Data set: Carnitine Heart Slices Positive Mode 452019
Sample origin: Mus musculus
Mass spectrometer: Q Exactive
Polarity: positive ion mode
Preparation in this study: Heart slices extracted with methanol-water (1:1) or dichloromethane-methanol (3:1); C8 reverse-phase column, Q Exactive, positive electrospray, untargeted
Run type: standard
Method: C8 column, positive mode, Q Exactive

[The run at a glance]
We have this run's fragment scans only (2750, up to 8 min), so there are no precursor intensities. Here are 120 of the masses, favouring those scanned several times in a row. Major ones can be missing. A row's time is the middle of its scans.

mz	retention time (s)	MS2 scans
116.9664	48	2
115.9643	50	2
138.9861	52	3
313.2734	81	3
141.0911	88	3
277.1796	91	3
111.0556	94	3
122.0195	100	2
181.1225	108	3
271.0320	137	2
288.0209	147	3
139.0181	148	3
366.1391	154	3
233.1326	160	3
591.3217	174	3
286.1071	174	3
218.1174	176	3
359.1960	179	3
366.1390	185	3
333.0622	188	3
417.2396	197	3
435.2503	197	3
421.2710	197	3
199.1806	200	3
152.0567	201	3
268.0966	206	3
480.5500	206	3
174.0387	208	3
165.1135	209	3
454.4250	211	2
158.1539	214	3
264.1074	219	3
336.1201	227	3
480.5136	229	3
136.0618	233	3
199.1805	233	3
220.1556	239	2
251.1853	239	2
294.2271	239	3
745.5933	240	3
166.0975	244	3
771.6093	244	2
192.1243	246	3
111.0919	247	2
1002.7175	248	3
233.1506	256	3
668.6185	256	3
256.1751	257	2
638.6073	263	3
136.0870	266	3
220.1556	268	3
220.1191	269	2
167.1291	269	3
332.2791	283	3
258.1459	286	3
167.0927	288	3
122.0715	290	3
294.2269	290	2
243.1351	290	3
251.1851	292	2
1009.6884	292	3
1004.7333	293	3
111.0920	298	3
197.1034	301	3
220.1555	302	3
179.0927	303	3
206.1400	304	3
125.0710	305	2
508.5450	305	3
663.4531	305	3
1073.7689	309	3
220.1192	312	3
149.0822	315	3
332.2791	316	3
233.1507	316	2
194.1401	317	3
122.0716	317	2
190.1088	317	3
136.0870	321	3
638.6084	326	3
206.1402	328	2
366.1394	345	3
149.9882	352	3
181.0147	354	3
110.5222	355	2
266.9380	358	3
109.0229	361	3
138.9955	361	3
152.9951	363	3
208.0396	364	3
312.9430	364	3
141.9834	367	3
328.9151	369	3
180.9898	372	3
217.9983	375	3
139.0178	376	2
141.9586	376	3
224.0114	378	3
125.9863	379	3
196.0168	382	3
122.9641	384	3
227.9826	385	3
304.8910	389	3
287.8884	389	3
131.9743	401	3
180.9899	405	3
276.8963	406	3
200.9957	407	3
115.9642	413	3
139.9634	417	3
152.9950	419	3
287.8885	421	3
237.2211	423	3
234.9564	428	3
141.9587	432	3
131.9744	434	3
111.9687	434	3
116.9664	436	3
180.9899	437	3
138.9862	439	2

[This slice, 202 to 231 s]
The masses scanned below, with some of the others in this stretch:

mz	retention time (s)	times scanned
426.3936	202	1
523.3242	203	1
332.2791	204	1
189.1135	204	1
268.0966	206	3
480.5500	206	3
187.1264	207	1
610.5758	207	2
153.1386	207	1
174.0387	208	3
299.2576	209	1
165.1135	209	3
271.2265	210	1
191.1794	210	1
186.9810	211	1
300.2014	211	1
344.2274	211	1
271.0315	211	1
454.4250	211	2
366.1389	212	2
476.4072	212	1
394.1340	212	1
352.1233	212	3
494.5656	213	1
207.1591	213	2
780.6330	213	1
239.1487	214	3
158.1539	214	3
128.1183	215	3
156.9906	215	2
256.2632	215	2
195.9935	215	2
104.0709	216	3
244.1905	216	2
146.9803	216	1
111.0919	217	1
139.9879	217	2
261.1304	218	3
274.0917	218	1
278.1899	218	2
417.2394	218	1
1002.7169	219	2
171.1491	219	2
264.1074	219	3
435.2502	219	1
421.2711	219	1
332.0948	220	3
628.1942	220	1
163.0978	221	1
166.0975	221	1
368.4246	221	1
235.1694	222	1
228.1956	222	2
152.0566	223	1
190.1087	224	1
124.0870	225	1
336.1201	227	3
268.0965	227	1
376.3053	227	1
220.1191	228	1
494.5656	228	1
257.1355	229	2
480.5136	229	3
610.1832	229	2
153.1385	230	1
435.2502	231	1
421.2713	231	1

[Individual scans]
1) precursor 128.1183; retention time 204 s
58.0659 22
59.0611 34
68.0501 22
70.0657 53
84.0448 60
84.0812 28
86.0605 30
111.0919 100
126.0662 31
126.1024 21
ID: The ion is C6H14N3+.
Fragment ions: 111.0919: C6H11N2+ | 84.0812: C5H10N+ | 70.0657: C4H8N+ | 68.0501: C4H6N+ | 59.0611: C2H7N2+ | 58.0659: C3H8N+

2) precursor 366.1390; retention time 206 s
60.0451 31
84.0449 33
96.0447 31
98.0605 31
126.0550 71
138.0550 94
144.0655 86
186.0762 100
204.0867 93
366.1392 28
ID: The ion is C14H24NO10+.
Fragment ions: 366.1392: C14H24NO10+ precursor | 204.0867: C8H14NO5+ | 186.0762: C8H12NO4+ | 144.0655: C6H10NO3+ | 138.0550: C7H8NO2+ | 126.0550: C6H8NO2+ | 98.0605: C5H8NO+ | 96.0447: C5H6NO+ | 84.0449: C4H6NO+ | 60.0451: C2H6NO+

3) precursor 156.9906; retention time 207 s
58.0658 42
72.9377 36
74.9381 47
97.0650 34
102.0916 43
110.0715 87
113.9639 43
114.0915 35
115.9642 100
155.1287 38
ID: No confident match or formula.

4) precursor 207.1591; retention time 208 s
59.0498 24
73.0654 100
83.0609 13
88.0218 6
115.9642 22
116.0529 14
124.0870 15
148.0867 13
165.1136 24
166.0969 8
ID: Ion C10H23O4+, likely [M+H]+ of C10H22O4; structure open. Likely class: Organooxygen compounds.
Fragment ions: 73.0654: C4H9O+ | 59.0498: C3H7O+
Candidates for C10H22O4 [M+H]+, with the chance of each: 0.11 COCC(C)OCC(C)OCC(C)O | 0.06 2-[2-(2-methoxypropoxy)propoxy]propan-1-ol, COC(C)COC(C)COC(C)CO | 0.05 3-[3-(3-methoxypropoxy)propoxy]propan-1-ol, COCCCOCCCOCCCO | 0.78 none of these

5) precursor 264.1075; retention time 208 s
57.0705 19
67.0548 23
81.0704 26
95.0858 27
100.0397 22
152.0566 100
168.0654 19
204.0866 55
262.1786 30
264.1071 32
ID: Best ion formula, uncertain: C10H18NO7+. The call may need more than this one scan.
Fragment ions: 264.1071: C10H18NO7+ precursor | 204.0866: C8H14NO5+ | 168.0654: C8H10NO3+ | 100.0397: C4H6NO2+ | 95.0858: C7H11+ | 81.0704: C6H9+ | 67.0548: C5H7+ | 57.0705: C4H9+

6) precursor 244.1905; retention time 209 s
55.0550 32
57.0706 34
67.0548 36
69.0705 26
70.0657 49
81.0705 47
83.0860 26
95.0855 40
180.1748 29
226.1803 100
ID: Ion C13H26NO3+, likely [M+H]+ of C13H25NO3; structure open.
Fragment ions: 226.1803: C13H24NO2+ | 180.1748: C12H22N+ | 95.0855: C7H11+ | 83.0860: C6H11+ | 81.0705: C6H9+ | 70.0657: C4H8N+ | 69.0705: C5H9+ | 67.0548: C5H7+ | 57.0706: C4H9+ | 55.0550: C4H7+

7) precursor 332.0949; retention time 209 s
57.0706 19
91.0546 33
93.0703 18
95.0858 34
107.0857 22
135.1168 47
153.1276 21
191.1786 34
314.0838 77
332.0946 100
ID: Best ion formula, uncertain: C11H19NNaO9+. The call may need more than this one scan.
Fragment ions: 332.0946: C11H19NNaO9+ precursor | 314.0838: C11H17NNaO8+ | 107.0857: C8H11+ | 95.0858: C7H11+ | 93.0703: C7H9+ | 91.0546: C7H7+ | 57.0706: C4H9+
Candidates for C11H19NO9 [M+Na]+, with the chance of each: 0.24 N-acetylneuraminate, CC(=O)NC1C(O)CC(O)(C(=O)O)OC1C(O)C(O)CO | 0.04 CC(O)C(O)C1OC(O)(C(=O)O)CC(O)C1NC(=O)CO | 0.72 none of these

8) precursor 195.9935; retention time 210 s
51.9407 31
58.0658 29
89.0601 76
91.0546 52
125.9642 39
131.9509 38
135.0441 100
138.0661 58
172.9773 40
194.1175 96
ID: Reads as inorganic or metal-containing ion.

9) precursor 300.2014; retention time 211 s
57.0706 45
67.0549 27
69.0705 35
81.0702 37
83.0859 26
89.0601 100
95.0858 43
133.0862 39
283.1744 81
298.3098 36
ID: Best ion formula, uncertain: C12H30NO7+.
Fragment ions: 283.1744: C12H27O7+ | 133.0862: C6H13O3+ | 95.0858: C7H11+ | 89.0601: C4H9O2+ | 83.0859: C6H11+ | 81.0702: C6H9+ | 69.0705: C5H9+ | 67.0549: C5H7+ | 57.0706: C4H9+
Candidates for C12H26O7 [M+NH4]+, with the chance of each: 0.25 Hexaethylene glycol, OCCOCCOCCOCCOCCOCCO | 0.75 none of these

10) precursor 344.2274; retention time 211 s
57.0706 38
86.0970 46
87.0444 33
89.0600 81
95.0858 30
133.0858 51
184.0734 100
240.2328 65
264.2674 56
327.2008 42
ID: Losses from the precursor: NH3 to 327.2008. Fragments with one fitting formula: 133.0858 C6H13O3+, 95.0858 C7H11+, 89.0600 C4H9O2+, 87.0444 C4H7O2+, 86.0970 C5H12N+.

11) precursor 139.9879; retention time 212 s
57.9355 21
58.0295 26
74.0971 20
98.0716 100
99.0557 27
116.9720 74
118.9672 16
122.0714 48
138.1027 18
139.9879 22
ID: No annotation.

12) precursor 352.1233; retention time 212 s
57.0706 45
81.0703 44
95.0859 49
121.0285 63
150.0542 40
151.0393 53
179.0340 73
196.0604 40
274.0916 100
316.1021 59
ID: Ion C13H22NO10+, likely [M+H]+ of C13H21NO10; structure open.
Fragment ions: 316.1021: C13H18NO8+ | 274.0916: C11H16NO7+ | 179.0340: C9H7O4+ | 151.0393: C8H7O3+ | 150.0542: C8H8NO2+ | 121.0285: C7H5O2+ | 95.0859: C7H11+ | 81.0703: C6H9+ | 57.0706: C4H9+

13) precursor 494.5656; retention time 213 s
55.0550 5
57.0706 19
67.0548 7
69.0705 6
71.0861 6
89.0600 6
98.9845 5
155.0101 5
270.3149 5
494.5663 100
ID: The ion is C34H72N+.
Fragment ions: 494.5663: C34H72N+ precursor | 270.3149: C18H40N+ | 71.0861: C5H11+ | 69.0705: C5H9+ | 57.0706: C4H9+ | 55.0550: C4H7+

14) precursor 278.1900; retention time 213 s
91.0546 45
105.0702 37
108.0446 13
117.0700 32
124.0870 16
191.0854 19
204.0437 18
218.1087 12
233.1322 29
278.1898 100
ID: The ion is C20H24N+. Likely class: Dibenzocycloheptenes.
Fragment ions: 278.1898: C20H24N+ precursor | 233.1322: C18H17+ | 218.1087: C17H14+• | 191.0854: C15H11+ | 117.0700: C9H9+ | 105.0702: C8H9+ | 91.0546: C7H7+

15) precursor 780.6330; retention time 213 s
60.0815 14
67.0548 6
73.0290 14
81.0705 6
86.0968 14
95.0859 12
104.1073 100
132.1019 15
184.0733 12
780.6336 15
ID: Fragments with one fitting formula: 132.1019 C6H14NO2+, 104.1073 C5H14NO+, 95.0859 C7H11+, 86.0968 C5H12N+.

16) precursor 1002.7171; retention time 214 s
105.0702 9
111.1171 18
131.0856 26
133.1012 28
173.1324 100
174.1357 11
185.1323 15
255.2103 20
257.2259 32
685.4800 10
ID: Fragments with one fitting formula: 173.1324 C13H17+, 133.1012 C10H13+, 131.0856 C10H11+, 111.1171 C8H15+, 105.0702 C8H9+.

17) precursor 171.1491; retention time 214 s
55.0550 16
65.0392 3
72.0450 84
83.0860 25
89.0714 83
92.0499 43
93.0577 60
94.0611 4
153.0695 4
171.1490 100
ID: Ion C9H19N2O+, likely [M+H]+ of C9H18N2O; structure open.
Fragment ions: 171.1490: C9H19N2O+ precursor | 93.0577: C6H7N+• | 92.0499: C6H6N+ | 89.0714: C3H9N2O+ | 83.0860: C6H11+ | 72.0450: C3H6NO+ | 65.0392: C5H5+ | 55.0550: C4H7+
Candidates for C9H18N2O [M+H]+, with the chance of each: 0.36 3-Cyclohexyl-1,1-dimethylurea, CN(C)C(=O)NC1CCCCC1 | 0.64 none of these

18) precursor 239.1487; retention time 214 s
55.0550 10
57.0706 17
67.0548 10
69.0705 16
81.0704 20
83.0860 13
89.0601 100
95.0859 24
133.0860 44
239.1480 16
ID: [M+H]+ of C10H22O6, probably pentaethylene glycol, OCCOCCOCCOCCOCCO.
Fragment ions: 239.1480: C10H23O6+ precursor | 133.0860: C6H13O3+ from *CCOCCOCCO | 95.0859: C7H11+ | 89.0601: C4H9O2+ from *CCOCCO | 83.0860: C6H11+ | 81.0704: C6H9+ | 69.0705: C5H9+ | 67.0548: C5H7+ | 57.0706: C4H9+ | 55.0550: C4H7+
Candidates for C10H22O6 [M+H]+, with the chance of each: 0.75 pentaethylene glycol, OCCOCCOCCOCCOCCO | 0.25 none of these

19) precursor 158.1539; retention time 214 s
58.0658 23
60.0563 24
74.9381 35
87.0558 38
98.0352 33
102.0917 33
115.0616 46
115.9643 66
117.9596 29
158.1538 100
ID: Ion C9H20NO+, likely [M+H]+ of C9H19NO; structure open.

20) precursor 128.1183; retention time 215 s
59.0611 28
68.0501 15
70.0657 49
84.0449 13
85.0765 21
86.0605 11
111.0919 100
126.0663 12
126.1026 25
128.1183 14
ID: The ion is C6H14N3+.
Fragment ions: 128.1183: C6H14N3+ precursor | 111.0919: C6H11N2+ | 85.0765: C4H9N2+ | 70.0657: C4H8N+ | 68.0501: C4H6N+ | 59.0611: C2H7N2+

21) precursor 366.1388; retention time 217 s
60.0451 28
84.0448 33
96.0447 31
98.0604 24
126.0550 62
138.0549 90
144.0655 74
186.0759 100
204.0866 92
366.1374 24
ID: The ion is C14H24NO10+.
Fragment ions: 366.1374: C14H24NO10+ precursor | 204.0866: C8H14NO5+ | 186.0759: C8H12NO4+ | 144.0655: C6H10NO3+ | 138.0549: C7H8NO2+ | 126.0550: C6H8NO2+ | 98.0604: C5H8NO+ | 96.0447: C5H6NO+ | 84.0448: C4H6NO+ | 60.0451: C2H6NO+

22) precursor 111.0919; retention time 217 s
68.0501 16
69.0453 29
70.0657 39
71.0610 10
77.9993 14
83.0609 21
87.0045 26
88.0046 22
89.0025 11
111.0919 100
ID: The ion is C6H11N2+.
Fragment ions: 111.0919: C6H11N2+ precursor | 83.0609: C4H7N2+ | 71.0610: C3H7N2+ | 70.0657: C4H8N+ | 69.0453: C3H5N2+ | 68.0501: C4H6N+

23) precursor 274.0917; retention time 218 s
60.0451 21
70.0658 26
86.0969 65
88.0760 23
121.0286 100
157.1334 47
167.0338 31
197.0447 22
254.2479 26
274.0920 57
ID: The ion is C11H16NO7+.
Fragment ions: 274.0920: C11H16NO7+ precursor | 197.0447: C9H9O5+ | 167.0338: C8H7O4+ | 121.0286: C7H5O2+ | 88.0760: C4H10NO+ | 86.0969: C5H12N+ | 70.0658: C4H8N+ | 60.0451: C2H6NO+

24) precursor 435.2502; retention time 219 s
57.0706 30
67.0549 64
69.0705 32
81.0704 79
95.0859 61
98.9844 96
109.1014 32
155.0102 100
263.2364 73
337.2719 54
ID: Ion C21H40O7P+, likely [M+H]+ of C21H39O7P; structure open.
Fragment ions: 263.2364: C18H31O+ | 155.0102: C3H8O5P+ | 109.1014: C8H13+ | 98.9844: H4O4P+ | 95.0859: C7H11+ | 81.0704: C6H9+ | 69.0705: C5H9+ | 67.0549: C5H7+ | 57.0706: C4H9+

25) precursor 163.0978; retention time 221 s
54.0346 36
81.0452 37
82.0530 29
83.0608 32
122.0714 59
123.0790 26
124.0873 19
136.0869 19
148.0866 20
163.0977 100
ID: The ion is C8H11N4+.
Fragment ions: 163.0977: C8H11N4+ precursor | 136.0869: C7H10N3+ | 124.0873: C6H10N3+ | 123.0790: C6H9N3+• | 122.0714: C6H8N3+ | 83.0608: C4H7N2+ | 81.0452: C4H5N2+ | 54.0346: C3H4N+

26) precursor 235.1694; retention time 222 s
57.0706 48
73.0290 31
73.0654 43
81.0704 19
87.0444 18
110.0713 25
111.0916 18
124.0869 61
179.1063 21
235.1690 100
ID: Ion C15H23O2+, likely [M+H]+ of C15H22O2; structure open.
Fragment ions: 235.1690: C15H23O2+ precursor | 179.1063: C11H15O2+ | 87.0444: C4H7O2+ | 81.0704: C6H9+ | 73.0654: C4H9O+ | 73.0290: C3H5O2+ | 57.0706: C4H9+

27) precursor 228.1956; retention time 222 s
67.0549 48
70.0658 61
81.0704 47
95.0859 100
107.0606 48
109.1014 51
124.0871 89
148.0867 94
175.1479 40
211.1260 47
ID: The ion is C13H26NO2+.
Fragment ions: 175.1479: C13H19+ | 109.1014: C8H13+ | 95.0859: C7H11+ | 81.0704: C6H9+ | 67.0549: C5H7+

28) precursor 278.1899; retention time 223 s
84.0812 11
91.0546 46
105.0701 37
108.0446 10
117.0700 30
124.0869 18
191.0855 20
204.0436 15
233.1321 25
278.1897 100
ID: The ion is C20H24N+.
Fragment ions: 278.1897: C20H24N+ precursor | 233.1321: C18H17+ | 191.0855: C15H11+ | 117.0700: C9H9+ | 105.0701: C8H9+ | 91.0546: C7H7+ | 84.0812: C5H10N+

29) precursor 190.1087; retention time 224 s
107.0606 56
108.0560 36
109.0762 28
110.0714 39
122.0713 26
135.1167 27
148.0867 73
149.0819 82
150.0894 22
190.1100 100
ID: The ion is C9H12N5+.
Fragment ions: 190.1100: C9H12N5+ precursor | 150.0894: C7H10N4+• | 149.0819: C7H9N4+ | 148.0867: C8H10N3+ | 122.0713: C6H8N3+ | 110.0714: C5H8N3+ | 109.0762: C6H9N2+ | 108.0560: C5H6N3+ | 107.0606: C6H7N2+

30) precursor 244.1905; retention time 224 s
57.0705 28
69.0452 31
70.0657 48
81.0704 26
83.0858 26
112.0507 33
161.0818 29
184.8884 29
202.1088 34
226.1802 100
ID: The ion is C13H26NO3+.
Fragment ions: 226.1802: C13H24NO2+ | 83.0858: C6H11+ | 81.0704: C6H9+ | 57.0705: C4H9+

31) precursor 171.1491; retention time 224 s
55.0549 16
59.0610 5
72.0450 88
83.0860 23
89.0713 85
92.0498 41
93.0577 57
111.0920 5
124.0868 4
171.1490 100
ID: Ion C9H19N2O+, likely [M+H]+ of C9H18N2O; structure open.
Fragment ions: 111.0920: C6H11N2+ | 93.0577: C6H7N+• | 92.0498: C6H6N+ | 89.0713: C3H9N2O+ | 83.0860: C6H11+ | 72.0450: C3H6NO+ | 59.0610: C2H7N2+ | 55.0549: C4H7+
Candidates for C9H18N2O [M+H]+, with the chance of each: 0.36 3-Cyclohexyl-1,1-dimethylurea, CN(C)C(=O)NC1CCCCC1 | 0.64 none of these

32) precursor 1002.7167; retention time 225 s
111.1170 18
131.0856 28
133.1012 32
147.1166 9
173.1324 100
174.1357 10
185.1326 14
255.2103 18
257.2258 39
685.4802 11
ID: Fragments with one fitting formula: 173.1324 C13H17+, 147.1166 C11H15+, 133.1012 C10H13+, 131.0856 C10H11+, 111.1170 C8H15+.

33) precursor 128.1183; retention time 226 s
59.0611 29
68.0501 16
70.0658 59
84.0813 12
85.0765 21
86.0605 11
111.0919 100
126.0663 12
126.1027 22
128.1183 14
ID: The ion is C6H14N3+.
Fragment ions: 128.1183: C6H14N3+ precursor | 111.0919: C6H11N2+ | 85.0765: C4H9N2+ | 84.0813: C5H10N+ | 70.0658: C4H8N+ | 68.0501: C4H6N+ | 59.0611: C2H7N2+

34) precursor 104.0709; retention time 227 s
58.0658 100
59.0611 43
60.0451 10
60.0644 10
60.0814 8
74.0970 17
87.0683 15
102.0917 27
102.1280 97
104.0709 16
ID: Best ion formula, uncertain: C4H10NO2+.

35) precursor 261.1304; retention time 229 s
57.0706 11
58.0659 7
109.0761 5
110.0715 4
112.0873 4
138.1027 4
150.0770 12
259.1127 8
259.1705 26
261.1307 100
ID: Fragments with one fitting formula: 138.1027 C7H12N3+, 109.0761 C6H9N2+.

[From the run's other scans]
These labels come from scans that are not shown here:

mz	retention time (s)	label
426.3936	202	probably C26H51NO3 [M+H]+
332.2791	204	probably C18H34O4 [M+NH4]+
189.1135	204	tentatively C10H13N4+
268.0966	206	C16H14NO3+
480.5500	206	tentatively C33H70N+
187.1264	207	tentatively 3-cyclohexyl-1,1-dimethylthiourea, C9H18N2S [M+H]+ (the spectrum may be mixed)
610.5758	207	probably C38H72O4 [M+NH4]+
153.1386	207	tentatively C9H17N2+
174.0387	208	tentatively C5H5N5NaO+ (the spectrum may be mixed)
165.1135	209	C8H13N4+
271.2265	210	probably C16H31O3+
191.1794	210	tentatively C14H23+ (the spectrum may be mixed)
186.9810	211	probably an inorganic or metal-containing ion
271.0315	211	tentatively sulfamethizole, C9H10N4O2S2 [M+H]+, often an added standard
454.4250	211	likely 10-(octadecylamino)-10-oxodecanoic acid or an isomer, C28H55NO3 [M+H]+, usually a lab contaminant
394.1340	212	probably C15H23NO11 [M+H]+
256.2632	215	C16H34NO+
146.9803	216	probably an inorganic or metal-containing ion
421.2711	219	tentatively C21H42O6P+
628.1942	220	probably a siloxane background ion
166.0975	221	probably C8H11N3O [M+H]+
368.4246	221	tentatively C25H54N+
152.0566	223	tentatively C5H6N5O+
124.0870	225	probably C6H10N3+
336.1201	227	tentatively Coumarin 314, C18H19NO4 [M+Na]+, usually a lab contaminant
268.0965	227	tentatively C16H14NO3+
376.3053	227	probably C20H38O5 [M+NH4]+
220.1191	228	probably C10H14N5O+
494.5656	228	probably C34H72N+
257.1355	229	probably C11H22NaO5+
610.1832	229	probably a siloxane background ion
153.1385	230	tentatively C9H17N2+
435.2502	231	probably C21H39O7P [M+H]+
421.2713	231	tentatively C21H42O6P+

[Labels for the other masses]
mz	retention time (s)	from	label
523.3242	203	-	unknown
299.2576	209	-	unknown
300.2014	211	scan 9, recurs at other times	tentatively C12H30NO7+ (perhaps background, or a peak's tail)
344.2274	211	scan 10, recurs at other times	unknown (perhaps background, or a peak's tail)
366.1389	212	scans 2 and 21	C14H24NO10+
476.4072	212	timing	probably [M+Na]+ of the molecule that gives 454.4250 (likely 10-(octadecylamino)-10-oxodecanoic acid or an isomer), usually a lab contaminant
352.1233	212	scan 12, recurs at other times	probably C13H21NO10 [M+H]+ (perhaps background, or a peak's tail)
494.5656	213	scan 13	C34H72N+
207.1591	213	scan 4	probably C10H22O4 [M+H]+
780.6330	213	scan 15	unknown
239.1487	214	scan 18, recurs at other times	likely pentaethylene glycol, C10H22O6 [M+H]+, usually a lab contaminant (perhaps background, or a peak's tail)
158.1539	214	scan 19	probably C9H19NO [M+H]+
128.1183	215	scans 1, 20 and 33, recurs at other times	C6H14N3+ (perhaps background, or a peak's tail)
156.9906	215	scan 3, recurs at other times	unknown (perhaps background, or a peak's tail)
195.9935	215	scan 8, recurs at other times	probably an inorganic or metal-containing ion (perhaps background, or a peak's tail)
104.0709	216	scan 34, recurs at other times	tentatively C4H10NO2+ (perhaps background, or a peak's tail)
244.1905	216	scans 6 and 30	probably C13H25NO3 [M+H]+
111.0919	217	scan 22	C6H11N2+
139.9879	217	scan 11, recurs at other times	unknown (perhaps background, or a peak's tail)
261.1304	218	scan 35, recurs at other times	unknown (perhaps background, or a peak's tail)
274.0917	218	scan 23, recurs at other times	C11H16NO7+ (perhaps background, or a peak's tail)
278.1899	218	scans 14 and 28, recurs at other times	C20H24N+ (perhaps background, or a peak's tail)
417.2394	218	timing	probably [M+H-H2O]+ of the molecule that gives 435.2502 (C21H39O7P)
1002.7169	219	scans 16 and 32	unknown
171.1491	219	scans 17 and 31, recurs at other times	probably C9H18N2O [M+H]+ (perhaps background, or a peak's tail)
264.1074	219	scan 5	tentatively C10H18NO7+
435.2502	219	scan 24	probably C21H39O7P [M+H]+
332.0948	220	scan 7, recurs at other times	tentatively C11H19NNaO9+ (perhaps background, or a peak's tail)
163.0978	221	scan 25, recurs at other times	C8H11N4+ (perhaps background, or a peak's tail)
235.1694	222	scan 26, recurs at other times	probably C15H22O2 [M+H]+ (perhaps background, or a peak's tail)
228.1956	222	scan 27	C13H26NO2+
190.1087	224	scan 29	C9H12N5+
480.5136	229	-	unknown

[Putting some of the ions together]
- At 211 s, 2 masses probably come from one molecule, likely 10-(octadecylamino)-10-oxodecanoic acid or an isomer (C28H55NO3), usually a lab contaminant: 454.4250 [M+H]+ and 476.4072 [M+Na]+.
- At 219 s, 2 masses probably come from one molecule, C21H39O7P: 435.2502 [M+H]+ and 417.2394 [M+H-H2O]+.